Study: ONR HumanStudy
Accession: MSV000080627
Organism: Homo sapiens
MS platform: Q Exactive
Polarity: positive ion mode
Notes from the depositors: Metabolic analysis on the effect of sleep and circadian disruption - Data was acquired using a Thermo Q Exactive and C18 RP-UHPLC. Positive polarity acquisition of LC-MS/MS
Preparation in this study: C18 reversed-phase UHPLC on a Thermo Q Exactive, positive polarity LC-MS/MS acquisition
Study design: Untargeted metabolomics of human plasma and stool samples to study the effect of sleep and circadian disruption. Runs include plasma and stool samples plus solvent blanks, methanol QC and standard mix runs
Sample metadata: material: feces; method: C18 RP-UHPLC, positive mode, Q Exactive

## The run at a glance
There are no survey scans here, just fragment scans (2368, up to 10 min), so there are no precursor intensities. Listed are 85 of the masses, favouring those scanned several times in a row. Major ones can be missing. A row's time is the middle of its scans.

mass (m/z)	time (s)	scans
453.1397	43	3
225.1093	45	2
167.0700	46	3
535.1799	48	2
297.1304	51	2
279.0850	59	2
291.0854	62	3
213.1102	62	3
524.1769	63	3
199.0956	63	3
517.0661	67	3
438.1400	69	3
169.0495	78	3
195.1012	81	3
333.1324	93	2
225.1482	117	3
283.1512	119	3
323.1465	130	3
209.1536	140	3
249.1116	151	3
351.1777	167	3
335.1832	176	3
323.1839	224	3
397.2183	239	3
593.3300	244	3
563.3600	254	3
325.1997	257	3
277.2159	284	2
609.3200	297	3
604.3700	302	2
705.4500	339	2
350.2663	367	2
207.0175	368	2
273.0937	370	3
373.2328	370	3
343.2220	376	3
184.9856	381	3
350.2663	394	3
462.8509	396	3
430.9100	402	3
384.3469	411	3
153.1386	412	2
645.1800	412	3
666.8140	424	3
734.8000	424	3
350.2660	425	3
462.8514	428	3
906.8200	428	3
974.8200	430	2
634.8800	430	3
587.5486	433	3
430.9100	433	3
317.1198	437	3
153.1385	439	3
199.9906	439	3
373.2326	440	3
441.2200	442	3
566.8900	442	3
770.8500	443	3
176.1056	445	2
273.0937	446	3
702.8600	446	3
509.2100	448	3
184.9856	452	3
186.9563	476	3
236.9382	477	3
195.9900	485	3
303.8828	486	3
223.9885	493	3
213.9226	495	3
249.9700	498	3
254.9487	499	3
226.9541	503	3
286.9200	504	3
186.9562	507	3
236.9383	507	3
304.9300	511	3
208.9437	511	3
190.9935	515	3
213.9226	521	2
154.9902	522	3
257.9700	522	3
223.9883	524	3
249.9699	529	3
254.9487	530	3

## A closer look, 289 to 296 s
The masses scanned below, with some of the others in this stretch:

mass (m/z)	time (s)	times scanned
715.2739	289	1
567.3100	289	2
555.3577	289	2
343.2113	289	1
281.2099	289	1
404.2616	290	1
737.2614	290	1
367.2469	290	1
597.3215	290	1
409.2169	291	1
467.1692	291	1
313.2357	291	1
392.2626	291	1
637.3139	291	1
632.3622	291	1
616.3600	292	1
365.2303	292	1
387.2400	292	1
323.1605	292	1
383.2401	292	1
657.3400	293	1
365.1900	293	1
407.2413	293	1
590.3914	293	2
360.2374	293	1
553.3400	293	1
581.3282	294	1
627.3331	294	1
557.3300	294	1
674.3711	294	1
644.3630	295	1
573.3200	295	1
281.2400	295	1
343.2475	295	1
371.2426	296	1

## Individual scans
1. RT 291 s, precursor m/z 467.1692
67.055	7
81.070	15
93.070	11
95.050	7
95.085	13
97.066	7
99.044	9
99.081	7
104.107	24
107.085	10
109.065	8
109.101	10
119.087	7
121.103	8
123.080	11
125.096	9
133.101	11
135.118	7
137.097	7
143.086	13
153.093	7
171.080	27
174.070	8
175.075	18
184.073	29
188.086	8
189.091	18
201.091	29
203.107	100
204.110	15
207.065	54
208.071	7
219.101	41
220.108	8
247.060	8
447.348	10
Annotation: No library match. Formula: undetermined. Fragments with one fitting formula: 143.086 C11H11+, 133.101 C10H13+, 109.101 C8H13+, 107.085 C8H11+, 104.107 C5H14NO+, 99.081 C6H11O+, 97.066 C6H9O+, 95.085 C7H11+, 95.050 C6H7O+, 93.070 C7H9+, 81.070 C6H9+, 67.055 C5H7+.

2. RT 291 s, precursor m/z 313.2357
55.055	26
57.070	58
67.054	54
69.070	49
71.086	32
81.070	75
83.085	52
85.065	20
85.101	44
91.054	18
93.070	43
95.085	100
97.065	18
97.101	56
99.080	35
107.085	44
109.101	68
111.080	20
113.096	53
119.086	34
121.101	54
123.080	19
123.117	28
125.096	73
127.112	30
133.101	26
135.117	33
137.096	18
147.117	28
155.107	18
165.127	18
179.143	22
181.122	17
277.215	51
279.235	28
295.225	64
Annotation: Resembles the [M+H]+ spectrum of FA 16:1 (m/z 255.2319); the precursor differs by +C2H2O2. 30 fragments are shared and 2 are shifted. Ion C18H33O4+, neutral C18H32O4. Treat the relationship as a lead only.
Peaks: 295.225 C18H31O3+ loss of H2O; 277.215 C18H29O2+ loss of 2 H2O; 181.122 C11H17O2+; 155.107 C9H15O2+; 135.117 C10H15+; 127.112 C8H15O+; 123.117 C9H15+; 113.096 C7H13O+; 111.080 C7H11O+; 109.101 C8H13+; 107.085 C8H11+; 99.080 C6H11O+; 97.101 C7H13+; 97.065 C6H9O+; 95.085 C7H11+; 93.070 C7H9+; 91.054 C7H7+; 85.101 C6H13+; 85.065 C5H9O+; 83.085 C6H11+; 81.070 C6H9+; 71.086 C5H11+; 69.070 C5H9+; 67.054 C5H7+; 57.070 C4H9+; 55.055 C4H7+

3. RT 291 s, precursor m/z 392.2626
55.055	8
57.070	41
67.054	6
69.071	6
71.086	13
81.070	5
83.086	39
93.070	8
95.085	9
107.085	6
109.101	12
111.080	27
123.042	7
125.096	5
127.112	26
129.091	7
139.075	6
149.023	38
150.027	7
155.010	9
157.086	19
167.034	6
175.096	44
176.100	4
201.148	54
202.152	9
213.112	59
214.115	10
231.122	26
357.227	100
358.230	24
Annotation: Best ion formula, uncertain: C19H38NO7+.
Peaks: 357.227 C19H33O6+ loss of H2O + NH3; 231.122 C11H19O5+; 213.112 C11H17O4+; 201.148 C11H21O3+; 175.096 C8H15O4+; 167.034 C8H7O4+; 157.086 C8H13O3+; 149.023 C8H5O3+; 139.075 C8H11O2+; 129.091 C7H13O2+; 127.112 C8H15O+; 111.080 C7H11O+; 109.101 C8H13+; 107.085 C8H11+; 95.085 C7H11+; 93.070 C7H9+; 83.086 C6H11+; 81.070 C6H9+; 71.086 C5H11+; 69.071 C5H9+; 67.054 C5H7+; 57.070 C4H9+; 55.055 C4H7+

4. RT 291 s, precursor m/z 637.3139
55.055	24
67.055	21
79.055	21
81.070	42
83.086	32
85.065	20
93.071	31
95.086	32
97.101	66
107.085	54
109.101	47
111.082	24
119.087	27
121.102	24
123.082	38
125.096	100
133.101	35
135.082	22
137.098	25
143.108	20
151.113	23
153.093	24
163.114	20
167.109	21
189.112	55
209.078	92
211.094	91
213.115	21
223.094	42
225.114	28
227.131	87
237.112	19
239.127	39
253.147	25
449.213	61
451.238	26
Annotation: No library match. Formula: undetermined. Fragments with one fitting formula: 133.101 C10H13+, 111.082 C7H11O+, 109.101 C8H13+, 107.085 C8H11+, 97.101 C7H13+, 95.086 C7H11+, 93.071 C7H9+, 83.086 C6H11+, 81.070 C6H9+, 79.055 C6H7+, 67.055 C5H7+, 55.055 C4H7+.

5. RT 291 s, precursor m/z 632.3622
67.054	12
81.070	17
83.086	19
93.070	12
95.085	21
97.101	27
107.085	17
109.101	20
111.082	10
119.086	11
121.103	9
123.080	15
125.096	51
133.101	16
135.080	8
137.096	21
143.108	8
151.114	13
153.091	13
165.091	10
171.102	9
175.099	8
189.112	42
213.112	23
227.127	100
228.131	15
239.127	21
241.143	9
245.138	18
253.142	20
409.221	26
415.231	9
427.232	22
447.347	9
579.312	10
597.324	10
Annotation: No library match. Formula candidates: C31H54NO12+ 0.16. Fragments with one fitting formula: 133.101 C10H13+, 119.086 C9H11+, 111.082 C7H11O+, 109.101 C8H13+, 107.085 C8H11+, 97.101 C7H13+, 95.085 C7H11+, 93.070 C7H9+, 83.086 C6H11+, 81.070 C6H9+, 67.054 C5H7+.

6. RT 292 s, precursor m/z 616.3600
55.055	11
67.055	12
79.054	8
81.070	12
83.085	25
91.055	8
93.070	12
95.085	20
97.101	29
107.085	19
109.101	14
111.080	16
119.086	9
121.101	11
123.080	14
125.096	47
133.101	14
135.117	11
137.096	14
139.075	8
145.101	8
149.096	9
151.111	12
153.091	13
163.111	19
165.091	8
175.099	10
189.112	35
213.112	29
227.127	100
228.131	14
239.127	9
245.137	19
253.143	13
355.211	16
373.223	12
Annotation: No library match. Formula candidates: C31H55NO9P+ 0.21. Fragments with one fitting formula: 145.101 C11H13+, 135.117 C10H15+, 133.101 C10H13+, 119.086 C9H11+, 109.101 C8H13+, 107.085 C8H11+, 97.101 C7H13+, 95.085 C7H11+, 93.070 C7H9+, 91.055 C7H7+, 83.085 C6H11+, 81.070 C6H9+, 79.054 C6H7+, 67.055 C5H7+, 55.055 C4H7+.

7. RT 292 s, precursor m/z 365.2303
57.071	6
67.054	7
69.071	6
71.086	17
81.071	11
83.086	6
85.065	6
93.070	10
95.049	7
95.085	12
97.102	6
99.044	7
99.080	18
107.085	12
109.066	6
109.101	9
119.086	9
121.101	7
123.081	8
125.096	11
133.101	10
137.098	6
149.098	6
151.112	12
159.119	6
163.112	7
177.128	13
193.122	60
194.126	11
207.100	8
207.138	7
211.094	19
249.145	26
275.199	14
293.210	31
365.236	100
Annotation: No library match. Formula: undetermined. Fragments with one fitting formula: 133.101 C10H13+, 119.086 C9H11+, 109.101 C8H13+, 109.066 C7H9O+, 107.085 C8H11+, 97.102 C7H13+, 95.085 C7H11+, 93.070 C7H9+, 85.065 C5H9O+, 83.086 C6H11+, 81.071 C6H9+, 71.086 C5H11+, 69.071 C5H9+, 67.054 C5H7+, 57.071 C4H9+.

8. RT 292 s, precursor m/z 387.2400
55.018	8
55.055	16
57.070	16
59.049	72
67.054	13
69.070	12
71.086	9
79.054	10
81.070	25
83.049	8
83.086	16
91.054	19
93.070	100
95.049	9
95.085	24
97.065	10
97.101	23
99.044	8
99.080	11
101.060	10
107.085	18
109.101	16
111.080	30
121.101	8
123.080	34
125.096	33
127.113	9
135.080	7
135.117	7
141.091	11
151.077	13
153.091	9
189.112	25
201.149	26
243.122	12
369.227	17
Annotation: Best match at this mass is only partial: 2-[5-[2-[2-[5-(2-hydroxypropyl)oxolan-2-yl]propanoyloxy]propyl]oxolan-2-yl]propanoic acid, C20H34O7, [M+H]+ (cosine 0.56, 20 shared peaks). Formula candidates: C20H35O7+ 0.55. The first would be C20H34O7 as [M+H]+. Assuming C20H35O7+: fragment formulas: 369.227 C20H33O6+, 243.122 C12H19O5+, 201.149 C11H21O3+, 189.112 C9H17O4+, 153.091 C9H13O2+, 141.091 C8H13O2+, 135.117 C10H15+, 135.080 C9H11O+, 111.080 C7H11O+, 109.101 C8H13+, 107.085 C8H11+, 101.060 C5H9O2+, 99.080 C6H11O+, 99.044 C5H7O2+, 97.101 C7H13+, 97.065 C6H9O+, 95.085 C7H11+, 95.049 C6H7O+, 93.070 C7H9+, 91.054 C7H7+, 83.086 C6H11+, 83.049 C5H7O+, 81.070 C6H9+, 79.054 C6H7+, 71.086 C5H11+, 69.070 C5H9+, 67.054 C5H7+, 59.049 C3H7O+, 57.070 C4H9+, 55.055 C4H7+, 55.018 C3H3O+.

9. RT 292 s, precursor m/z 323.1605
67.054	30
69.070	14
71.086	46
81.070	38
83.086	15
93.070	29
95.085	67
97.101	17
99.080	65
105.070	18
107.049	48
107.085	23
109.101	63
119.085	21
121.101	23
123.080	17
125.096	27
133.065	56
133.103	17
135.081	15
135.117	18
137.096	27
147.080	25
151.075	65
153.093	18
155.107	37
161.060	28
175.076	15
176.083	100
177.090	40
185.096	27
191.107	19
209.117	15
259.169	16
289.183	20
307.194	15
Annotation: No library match. Formula candidates: C16H23N2O5+ 0.23; C14H28O6P+ 0.17. Fragments with one fitting formula: 135.117 C10H15+, 119.085 C9H11+, 109.101 C8H13+, 107.085 C8H11+, 105.070 C8H9+, 97.101 C7H13+, 95.085 C7H11+, 93.070 C7H9+, 83.086 C6H11+, 81.070 C6H9+, 71.086 C5H11+, 69.070 C5H9+, 67.054 C5H7+.

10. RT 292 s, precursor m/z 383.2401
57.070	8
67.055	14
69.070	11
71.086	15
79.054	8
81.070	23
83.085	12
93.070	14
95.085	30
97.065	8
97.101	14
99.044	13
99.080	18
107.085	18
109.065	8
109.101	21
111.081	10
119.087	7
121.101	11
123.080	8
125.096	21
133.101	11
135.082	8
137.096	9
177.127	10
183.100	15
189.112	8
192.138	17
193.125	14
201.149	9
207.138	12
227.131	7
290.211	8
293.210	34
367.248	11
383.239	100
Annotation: Best ion formula, uncertain: C21H35O6+. A better scan would help confirm this.
Peaks: 383.239 precursor; 293.210 C18H29O3+ loss of C3H6O3; 207.138 C13H19O2+; 201.149 C11H21O3+; 189.112 C9H17O4+; 177.127 C12H17O+; 137.096 C9H13O+; 133.101 C10H13+; 111.081 C7H11O+; 109.101 C8H13+; 109.065 C7H9O+; 107.085 C8H11+; 99.080 C6H11O+; 99.044 C5H7O2+; 97.101 C7H13+; 97.065 C6H9O+; 95.085 C7H11+; 93.070 C7H9+; 83.085 C6H11+; 81.070 C6H9+; 79.054 C6H7+; 71.086 C5H11+; 69.070 C5H9+; 67.055 C5H7+; 57.070 C4H9+

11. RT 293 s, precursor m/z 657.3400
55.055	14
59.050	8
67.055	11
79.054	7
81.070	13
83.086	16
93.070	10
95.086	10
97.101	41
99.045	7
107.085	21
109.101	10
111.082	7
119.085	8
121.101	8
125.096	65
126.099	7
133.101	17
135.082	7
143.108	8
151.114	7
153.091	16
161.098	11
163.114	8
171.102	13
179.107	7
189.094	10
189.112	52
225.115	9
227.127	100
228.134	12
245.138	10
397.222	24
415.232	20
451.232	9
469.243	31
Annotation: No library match. Formula: undetermined. Fragments with one fitting formula: 133.101 C10H13+, 119.085 C9H11+, 111.082 C7H11O+, 109.101 C8H13+, 107.085 C8H11+, 99.045 C5H7O2+, 97.101 C7H13+, 95.086 C7H11+, 93.070 C7H9+, 83.086 C6H11+, 81.070 C6H9+, 79.054 C6H7+, 67.055 C5H7+, 59.050 C3H7O+, 55.055 C4H7+.

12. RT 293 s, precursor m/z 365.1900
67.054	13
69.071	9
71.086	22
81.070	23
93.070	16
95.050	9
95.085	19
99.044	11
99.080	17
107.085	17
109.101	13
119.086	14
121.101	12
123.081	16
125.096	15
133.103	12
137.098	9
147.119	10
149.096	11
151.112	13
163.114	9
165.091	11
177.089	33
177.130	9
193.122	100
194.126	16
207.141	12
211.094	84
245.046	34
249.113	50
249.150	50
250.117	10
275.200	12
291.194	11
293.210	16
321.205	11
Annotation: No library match. Formula: undetermined. Fragments with one fitting formula: 119.086 C9H11+, 109.101 C8H13+, 107.085 C8H11+, 95.085 C7H11+, 95.050 C6H7O+, 93.070 C7H9+, 81.070 C6H9+, 71.086 C5H11+, 69.071 C5H9+, 67.054 C5H7+.

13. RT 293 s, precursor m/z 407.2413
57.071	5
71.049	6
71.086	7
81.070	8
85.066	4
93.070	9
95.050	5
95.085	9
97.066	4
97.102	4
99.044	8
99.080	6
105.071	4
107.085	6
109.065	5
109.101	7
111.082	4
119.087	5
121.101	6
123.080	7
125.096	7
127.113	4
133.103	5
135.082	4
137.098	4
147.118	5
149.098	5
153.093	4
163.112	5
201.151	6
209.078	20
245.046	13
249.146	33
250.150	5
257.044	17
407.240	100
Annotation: Likely formula C21H36O6 ([M+Na]+, ion C21H36NaO6+). A better scan would help confirm this.
Peaks: 407.240 precursor; 249.146 C13H22NaO3+; 209.078 C9H14NaO4+; 163.112 C11H15O+; 111.082 C7H11O+; 109.101 C8H13+; 109.065 C7H9O+; 107.085 C8H11+; 105.071 C8H9+; 99.080 C6H11O+; 99.044 C5H7O2+; 97.102 C7H13+; 97.066 C6H9O+; 95.085 C7H11+; 95.050 C6H7O+; 93.070 C7H9+; 85.066 C5H9O+; 81.070 C6H9+; 71.086 C5H11+; 71.049 C4H7O+; 57.071 C4H9+

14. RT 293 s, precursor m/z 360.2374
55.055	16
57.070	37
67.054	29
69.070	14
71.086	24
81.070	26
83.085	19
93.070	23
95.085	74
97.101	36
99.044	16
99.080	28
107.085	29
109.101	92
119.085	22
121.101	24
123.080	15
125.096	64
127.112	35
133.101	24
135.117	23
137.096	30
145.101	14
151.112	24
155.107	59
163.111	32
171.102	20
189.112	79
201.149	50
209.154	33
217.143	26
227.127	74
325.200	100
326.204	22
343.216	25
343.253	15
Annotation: Likely formula C18H30O6 ([M+NH4]+, ion C18H34NO6+).
Peaks: 325.200 C18H29O5+ loss of H2O + NH3; 227.127 C12H19O4+; 217.143 C11H21O4+; 209.154 C13H21O2+; 201.149 C11H21O3+; 189.112 C9H17O4+; 171.102 C9H15O3+; 163.111 C11H15O+; 155.107 C9H15O2+; 151.112 C10H15O+; 145.101 C11H13+; 137.096 C9H13O+; 135.117 C10H15+; 133.101 C10H13+; 127.112 C8H15O+; 119.085 C9H11+; 109.101 C8H13+; 107.085 C8H11+; 99.080 C6H11O+; 99.044 C5H7O2+; 97.101 C7H13+; 95.085 C7H11+; 93.070 C7H9+; 83.085 C6H11+; 81.070 C6H9+; 71.086 C5H11+; 69.070 C5H9+; 67.054 C5H7+; 57.070 C4H9+; 55.055 C4H7+

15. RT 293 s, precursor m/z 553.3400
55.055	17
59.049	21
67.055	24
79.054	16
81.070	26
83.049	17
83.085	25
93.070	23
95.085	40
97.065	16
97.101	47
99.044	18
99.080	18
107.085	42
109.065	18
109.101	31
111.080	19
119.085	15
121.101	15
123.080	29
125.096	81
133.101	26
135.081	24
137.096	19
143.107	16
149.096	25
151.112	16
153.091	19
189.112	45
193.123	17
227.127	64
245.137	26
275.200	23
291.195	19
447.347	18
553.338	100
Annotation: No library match. Formula candidates: C30H49O9+ 0.12. Fragments with one fitting formula: 133.101 C10H13+, 119.085 C9H11+, 109.101 C8H13+, 107.085 C8H11+, 97.101 C7H13+, 95.085 C7H11+, 93.070 C7H9+, 83.085 C6H11+, 81.070 C6H9+, 79.054 C6H7+, 67.055 C5H7+, 59.049 C3H7O+, 55.055 C4H7+.

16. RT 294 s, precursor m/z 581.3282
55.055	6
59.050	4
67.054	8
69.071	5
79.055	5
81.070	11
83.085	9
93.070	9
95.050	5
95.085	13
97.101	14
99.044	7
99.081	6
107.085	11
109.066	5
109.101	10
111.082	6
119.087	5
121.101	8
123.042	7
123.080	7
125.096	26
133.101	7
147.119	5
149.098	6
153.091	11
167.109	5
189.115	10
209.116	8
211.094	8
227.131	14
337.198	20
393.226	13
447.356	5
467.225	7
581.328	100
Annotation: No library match. Formula: undetermined. Fragments with one fitting formula: 133.101 C10H13+, 111.082 C7H11O+, 109.101 C8H13+, 109.066 C7H9O+, 107.085 C8H11+, 99.081 C6H11O+, 97.101 C7H13+, 95.085 C7H11+, 93.070 C7H9+, 83.085 C6H11+, 81.070 C6H9+, 79.055 C6H7+, 69.071 C5H9+, 67.054 C5H7+, 59.050 C3H7O+, 55.055 C4H7+.

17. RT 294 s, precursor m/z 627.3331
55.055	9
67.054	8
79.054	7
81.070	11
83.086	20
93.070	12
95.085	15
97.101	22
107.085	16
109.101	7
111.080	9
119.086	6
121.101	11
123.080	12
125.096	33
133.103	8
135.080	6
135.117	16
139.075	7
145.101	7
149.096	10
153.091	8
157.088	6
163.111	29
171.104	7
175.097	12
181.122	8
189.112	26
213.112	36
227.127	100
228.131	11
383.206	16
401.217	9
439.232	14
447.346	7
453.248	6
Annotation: Best ion formula, uncertain: C26H48N6NaO10+. The call may need more than this one scan.
Possible structures for C26H48N6O10 [M+Na]+ (probability): 0.24 NCCCCN(O)C(=O)CCC(=O)NCCCCCN(O)C(=O)CCC(=O)NCCCCCN(O)C(=O)CCC(=O)O; 0.76 something else
Peaks: 447.346 C24H43N6O2+; 181.122 C11H17O2+; 163.111 C11H15O+; 153.091 C9H13O2+; 149.096 C10H13O+; 145.101 C11H13+; 139.075 C8H11O2+; 135.117 C10H15+; 135.080 C9H11O+; 119.086 C9H11+; 111.080 C7H11O+; 109.101 C8H13+; 107.085 C8H11+; 97.101 C7H13+; 95.085 C7H11+; 93.070 C7H9+; 83.086 C6H11+; 81.070 C6H9+; 79.054 C6H7+; 67.054 C5H7+; 55.055 C4H7+

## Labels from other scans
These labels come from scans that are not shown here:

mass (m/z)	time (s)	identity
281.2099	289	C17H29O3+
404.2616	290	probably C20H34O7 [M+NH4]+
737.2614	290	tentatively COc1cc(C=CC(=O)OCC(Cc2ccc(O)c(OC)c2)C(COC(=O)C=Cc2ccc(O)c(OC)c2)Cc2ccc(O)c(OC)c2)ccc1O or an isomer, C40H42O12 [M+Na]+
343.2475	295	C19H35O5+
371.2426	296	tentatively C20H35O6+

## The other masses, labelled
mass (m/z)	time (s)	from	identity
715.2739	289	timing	probably [M+H]+ of the molecule that gives 737.2614 (C40H42O12)
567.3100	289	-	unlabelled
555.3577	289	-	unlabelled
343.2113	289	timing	probably [M+H]+ of the molecule that gives 360.2374 (C18H30O6)
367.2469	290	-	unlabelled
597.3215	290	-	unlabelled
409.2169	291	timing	probably [M+Na]+ of the molecule that gives 404.2616 (C20H34O7)
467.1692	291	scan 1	unlabelled
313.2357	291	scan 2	probably C18H32O4 [M+H]+
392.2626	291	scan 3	tentatively C19H38NO7+
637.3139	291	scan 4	unlabelled
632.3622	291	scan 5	unlabelled
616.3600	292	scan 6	unlabelled
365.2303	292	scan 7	unlabelled
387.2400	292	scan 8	unlabelled
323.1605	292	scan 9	unlabelled
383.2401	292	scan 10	tentatively C21H35O6+
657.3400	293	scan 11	unlabelled
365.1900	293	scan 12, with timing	probably [M+Na]+ of the molecule that gives 360.2374 (C18H30O6)
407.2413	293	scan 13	probably C21H36O6 [M+Na]+
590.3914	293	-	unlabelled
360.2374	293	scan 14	probably C18H30O6 [M+NH4]+
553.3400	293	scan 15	unlabelled
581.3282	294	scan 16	unlabelled
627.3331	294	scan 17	tentatively C26H48N6NaO10+
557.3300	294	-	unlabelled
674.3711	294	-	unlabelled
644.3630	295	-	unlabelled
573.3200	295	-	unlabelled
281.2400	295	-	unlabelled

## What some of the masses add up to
- At 290 s, 2 masses probably come from one molecule, C20H34O7: 404.2616 [M+NH4]+ and 409.2169 [M+Na]+.
- At 290 s, 2 masses probably come from one molecule, tentatively COc1cc(C=CC(=O)OCC(Cc2ccc(O)c(OC)c2)C(COC(=O)C=Cc2ccc(O)c(OC)c2)Cc2ccc(O)c(OC)c2)ccc1O or an isomer (C40H42O12): 737.2614 [M+Na]+ and 715.2739 [M+H]+.
- At 293 s, 3 masses probably come from one molecule, C18H30O6: 360.2374 [M+NH4]+, 343.2113 [M+H]+ and 365.1900 [M+Na]+.